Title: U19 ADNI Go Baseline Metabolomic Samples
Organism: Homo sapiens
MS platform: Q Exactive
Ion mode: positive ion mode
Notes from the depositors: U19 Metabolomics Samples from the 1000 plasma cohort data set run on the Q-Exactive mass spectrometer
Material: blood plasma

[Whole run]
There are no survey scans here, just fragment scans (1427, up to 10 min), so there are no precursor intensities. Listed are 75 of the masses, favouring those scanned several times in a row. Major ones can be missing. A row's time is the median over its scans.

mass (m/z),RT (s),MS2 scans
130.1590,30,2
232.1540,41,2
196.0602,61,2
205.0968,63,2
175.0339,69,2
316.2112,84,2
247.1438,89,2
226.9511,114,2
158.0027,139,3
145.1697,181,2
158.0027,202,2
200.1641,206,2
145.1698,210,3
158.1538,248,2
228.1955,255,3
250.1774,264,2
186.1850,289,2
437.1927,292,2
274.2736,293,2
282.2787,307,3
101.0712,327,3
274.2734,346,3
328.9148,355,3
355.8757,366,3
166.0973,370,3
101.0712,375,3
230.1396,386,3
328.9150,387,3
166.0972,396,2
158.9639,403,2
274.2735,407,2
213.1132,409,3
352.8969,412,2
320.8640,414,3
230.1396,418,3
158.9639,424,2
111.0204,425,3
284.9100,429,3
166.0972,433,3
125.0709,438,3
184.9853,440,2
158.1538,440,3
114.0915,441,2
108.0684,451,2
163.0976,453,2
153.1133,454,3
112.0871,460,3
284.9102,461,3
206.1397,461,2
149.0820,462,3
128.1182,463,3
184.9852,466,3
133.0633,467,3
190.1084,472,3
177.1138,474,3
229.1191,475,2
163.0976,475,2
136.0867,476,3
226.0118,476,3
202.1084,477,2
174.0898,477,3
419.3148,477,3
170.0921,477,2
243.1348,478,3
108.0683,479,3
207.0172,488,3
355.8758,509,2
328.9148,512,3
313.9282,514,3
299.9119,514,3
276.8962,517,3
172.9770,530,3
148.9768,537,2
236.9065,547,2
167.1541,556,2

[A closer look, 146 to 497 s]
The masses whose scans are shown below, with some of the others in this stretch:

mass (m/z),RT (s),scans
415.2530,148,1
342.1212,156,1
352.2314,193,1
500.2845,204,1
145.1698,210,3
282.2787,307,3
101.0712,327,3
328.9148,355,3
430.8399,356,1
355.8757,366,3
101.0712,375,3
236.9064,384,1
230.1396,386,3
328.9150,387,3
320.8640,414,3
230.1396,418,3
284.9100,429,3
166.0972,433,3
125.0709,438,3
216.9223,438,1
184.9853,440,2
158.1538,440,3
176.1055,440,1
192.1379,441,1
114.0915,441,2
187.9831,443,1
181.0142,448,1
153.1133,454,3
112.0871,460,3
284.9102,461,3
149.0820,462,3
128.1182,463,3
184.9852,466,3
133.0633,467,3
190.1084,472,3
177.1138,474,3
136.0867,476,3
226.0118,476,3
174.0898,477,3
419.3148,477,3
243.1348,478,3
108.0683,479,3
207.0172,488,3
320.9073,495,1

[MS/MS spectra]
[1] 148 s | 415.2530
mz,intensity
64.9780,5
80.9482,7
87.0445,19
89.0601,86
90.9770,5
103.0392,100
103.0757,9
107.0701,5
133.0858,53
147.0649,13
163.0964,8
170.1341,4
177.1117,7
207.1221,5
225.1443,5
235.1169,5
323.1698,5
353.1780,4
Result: [M+H]+ of C18H38O10, probably Nonaethylene glycol, OCCOCCOCCOCCOCCOCCOCCOCCOCCO. Class: Organooxygen compounds.
Annotated peaks: m/z 87.0445 C4H7O2+; m/z 89.0601 C4H9O2+; m/z 103.0392 C4H7O3+; m/z 103.0757 C5H11O2+; m/z 107.0701 C4H11O3+; m/z 133.0858 C6H13O3+; m/z 147.0649 C6H11O4+; m/z 163.0964 C7H15O4+; m/z 177.1117 C8H17O4+; m/z 207.1221 C9H19O5+
Possible structures for C18H38O10 [M+H]+ (probability): Nonaethylene glycol, OCCOCCOCCOCCOCCOCCOCCOCCOCCO, p=0.79; none of these, p=0.21

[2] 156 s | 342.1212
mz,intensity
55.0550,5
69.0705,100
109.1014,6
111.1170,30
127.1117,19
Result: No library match. Formula: undetermined.

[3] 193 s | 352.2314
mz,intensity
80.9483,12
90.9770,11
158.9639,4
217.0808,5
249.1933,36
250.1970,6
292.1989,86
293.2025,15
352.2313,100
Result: Best ion formula, uncertain: C16H34NO7+. A better scan would help confirm this.

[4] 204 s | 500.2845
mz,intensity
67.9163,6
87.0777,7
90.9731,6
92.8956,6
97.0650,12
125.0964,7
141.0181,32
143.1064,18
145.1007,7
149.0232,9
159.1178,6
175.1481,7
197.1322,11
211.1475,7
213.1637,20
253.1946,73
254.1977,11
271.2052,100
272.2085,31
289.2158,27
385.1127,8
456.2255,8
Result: Likely formula C25H38O9 ([M+NH4]+, ion C25H42NO9+).
Annotated peaks: m/z 97.0650 C6H9O+; m/z 125.0964 C8H13O+; m/z 141.0181 C6H5O4+; m/z 143.1064 C8H15O2+; m/z 145.1007 C11H13+; m/z 149.0232 C8H5O3+; m/z 159.1178 C12H15+; m/z 175.1481 C13H19+; m/z 197.1322 C15H17+; m/z 211.1475 C16H19+; m/z 213.1637 C16H21+; m/z 253.1946 C19H25+; m/z 271.2052 C19H27O+; m/z 289.2158 C19H29O2+
Possible structures for C25H38O9 [M+NH4]+ (probability): 11-beta-hydroxyandrosterone-3-glucuronide, CC12CC(O)C3C(CCC4CC(OC5OC(C(=O)O)C(O)C(O)C5O)CCC43C)C1CCC2=O, p=0.38; CC12CCC3C(CCC4CC(OC5OC(C(=O)O)C(O)C(O)C5O)CC(O)C43C)C1CCC2=O, p=0.04; CC12CC(O)C3C(CCC4CC(OC(=O)C(O)C(O)C(O)C(O)C=O)CCC43C)C1CCC2=O, p=0.04; none of these, p=0.54

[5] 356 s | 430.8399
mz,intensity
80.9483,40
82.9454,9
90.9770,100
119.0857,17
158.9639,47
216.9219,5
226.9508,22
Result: Likely inorganic or metal-containing ion.

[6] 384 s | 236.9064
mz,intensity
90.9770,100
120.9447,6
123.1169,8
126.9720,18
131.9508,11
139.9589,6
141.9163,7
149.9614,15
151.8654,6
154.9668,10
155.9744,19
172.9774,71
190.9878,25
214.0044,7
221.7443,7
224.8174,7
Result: Likely inorganic or metal-containing ion.

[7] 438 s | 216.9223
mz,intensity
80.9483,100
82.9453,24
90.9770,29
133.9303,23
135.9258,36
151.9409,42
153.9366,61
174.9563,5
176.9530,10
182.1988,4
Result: Likely inorganic or metal-containing ion.

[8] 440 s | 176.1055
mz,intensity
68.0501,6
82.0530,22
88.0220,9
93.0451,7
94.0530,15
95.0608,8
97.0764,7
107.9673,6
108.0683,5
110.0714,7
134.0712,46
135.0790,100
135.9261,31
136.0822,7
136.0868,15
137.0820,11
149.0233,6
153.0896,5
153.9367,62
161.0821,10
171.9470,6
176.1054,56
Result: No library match. Formula: undetermined.

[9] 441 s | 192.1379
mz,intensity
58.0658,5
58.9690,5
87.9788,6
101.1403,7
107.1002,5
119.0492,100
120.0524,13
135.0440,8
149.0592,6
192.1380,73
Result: Ion formula C12H18NO+; adduct and structure open. A better scan would help confirm this.
Annotated peaks: m/z 58.0658 C3H8N+; m/z 119.0492 C8H7O+; m/z 192.1380 C12H18NO+ precursor

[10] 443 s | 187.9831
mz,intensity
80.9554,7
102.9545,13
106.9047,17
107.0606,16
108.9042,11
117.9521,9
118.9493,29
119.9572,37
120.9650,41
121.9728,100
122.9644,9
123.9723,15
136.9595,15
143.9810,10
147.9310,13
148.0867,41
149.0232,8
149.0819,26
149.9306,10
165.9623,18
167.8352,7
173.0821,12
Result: Likely inorganic or metal-containing ion.

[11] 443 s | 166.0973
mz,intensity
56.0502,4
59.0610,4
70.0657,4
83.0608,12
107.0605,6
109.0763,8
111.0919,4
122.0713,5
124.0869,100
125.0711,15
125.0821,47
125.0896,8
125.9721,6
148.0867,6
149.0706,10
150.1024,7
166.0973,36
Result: Likely formula C8H11N3O ([M+H]+, ion C8H12N3O+).
Annotated peaks: m/z 56.0502 C3H6N+; m/z 59.0610 C2H7N2+; m/z 70.0657 C4H8N+; m/z 83.0608 C4H7N2+; m/z 107.0605 C6H7N2+; m/z 109.0763 C6H9N2+; m/z 111.0919 C6H11N2+; m/z 122.0713 C6H8N3+; m/z 124.0869 C6H10N3+; m/z 125.0711 C6H9N2O+; m/z 148.0867 C8H10N3+; m/z 149.0706 C8H9N2O+; m/z 166.0973 C8H12N3O+ precursor
Possible structures for C8H11N3O [M+H]+ (probability): N-(2,5-dimethylpyrimidin-4-yl)acetamide, CC(=O)Nc1nc(C)ncc1C (in silico), p=0.09; CC(=O)Nc1cnc(C)nc1C (in silico), p=0.04; CC(=O)Nc1nc(C)cnc1C (in silico), p=0.04; none of these, p=0.83

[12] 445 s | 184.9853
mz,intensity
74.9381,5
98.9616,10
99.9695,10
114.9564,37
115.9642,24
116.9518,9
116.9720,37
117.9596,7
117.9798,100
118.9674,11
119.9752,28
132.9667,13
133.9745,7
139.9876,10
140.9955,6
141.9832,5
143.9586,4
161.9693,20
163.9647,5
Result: Likely inorganic or metal-containing ion.

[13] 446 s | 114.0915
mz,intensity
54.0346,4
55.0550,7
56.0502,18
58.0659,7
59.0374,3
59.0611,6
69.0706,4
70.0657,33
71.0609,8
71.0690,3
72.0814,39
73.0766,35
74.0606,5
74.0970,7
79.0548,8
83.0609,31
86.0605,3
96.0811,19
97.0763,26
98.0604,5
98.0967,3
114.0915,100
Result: Likely formula C6H11NO ([M+H]+, ion C6H12NO+).
Annotated peaks: m/z 54.0346 C3H4N+; m/z 55.0550 C4H7+; m/z 56.0502 C3H6N+; m/z 58.0659 C3H8N+; m/z 69.0706 C5H9+; m/z 70.0657 C4H8N+; m/z 72.0814 C4H10N+; m/z 74.0606 C3H8NO+; m/z 79.0548 C6H7+; m/z 86.0605 C4H8NO+; m/z 96.0811 C6H10N+; m/z 98.0604 C5H8NO+; m/z 114.0915 C6H12NO+ precursor

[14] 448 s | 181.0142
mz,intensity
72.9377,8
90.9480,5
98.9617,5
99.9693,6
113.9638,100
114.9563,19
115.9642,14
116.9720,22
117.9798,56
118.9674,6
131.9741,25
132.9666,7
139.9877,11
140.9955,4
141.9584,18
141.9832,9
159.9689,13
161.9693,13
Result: Likely inorganic or metal-containing ion.

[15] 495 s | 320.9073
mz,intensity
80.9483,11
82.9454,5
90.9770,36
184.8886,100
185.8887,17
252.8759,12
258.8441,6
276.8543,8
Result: Likely inorganic or metal-containing ion.

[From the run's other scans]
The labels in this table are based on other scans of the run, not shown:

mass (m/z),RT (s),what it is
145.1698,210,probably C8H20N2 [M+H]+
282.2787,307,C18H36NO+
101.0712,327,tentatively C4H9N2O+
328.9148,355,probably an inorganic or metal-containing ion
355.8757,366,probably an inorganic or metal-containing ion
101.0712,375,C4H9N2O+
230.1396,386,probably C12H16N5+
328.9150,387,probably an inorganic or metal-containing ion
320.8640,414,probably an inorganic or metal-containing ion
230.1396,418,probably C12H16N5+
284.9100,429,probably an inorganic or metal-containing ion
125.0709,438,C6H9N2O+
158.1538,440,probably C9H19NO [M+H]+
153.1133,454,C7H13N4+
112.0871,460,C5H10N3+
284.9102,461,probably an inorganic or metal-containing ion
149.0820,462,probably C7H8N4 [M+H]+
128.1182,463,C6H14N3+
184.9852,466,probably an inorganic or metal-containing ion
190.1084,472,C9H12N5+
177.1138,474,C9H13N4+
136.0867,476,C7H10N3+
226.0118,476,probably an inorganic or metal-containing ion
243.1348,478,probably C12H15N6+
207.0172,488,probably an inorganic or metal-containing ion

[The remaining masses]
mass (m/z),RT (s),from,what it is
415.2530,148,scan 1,"likely Nonaethylene glycol, C18H38O10 [M+H]+, usually a lab contaminant"
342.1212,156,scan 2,no label
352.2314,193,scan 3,tentatively C16H34NO7+
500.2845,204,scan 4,probably C25H38O9 [M+NH4]+
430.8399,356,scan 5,probably an inorganic or metal-containing ion
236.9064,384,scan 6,probably an inorganic or metal-containing ion
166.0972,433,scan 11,probably C8H11N3O [M+H]+
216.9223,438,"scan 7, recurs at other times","probably an inorganic or metal-containing ion (perhaps background, or a peak's tail)"
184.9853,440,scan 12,probably an inorganic or metal-containing ion
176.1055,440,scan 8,no label
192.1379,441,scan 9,probably C12H18NO+
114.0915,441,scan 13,probably C6H11NO [M+H]+
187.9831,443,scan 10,probably an inorganic or metal-containing ion
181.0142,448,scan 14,probably an inorganic or metal-containing ion
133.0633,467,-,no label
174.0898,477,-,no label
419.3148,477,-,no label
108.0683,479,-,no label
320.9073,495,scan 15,probably an inorganic or metal-containing ion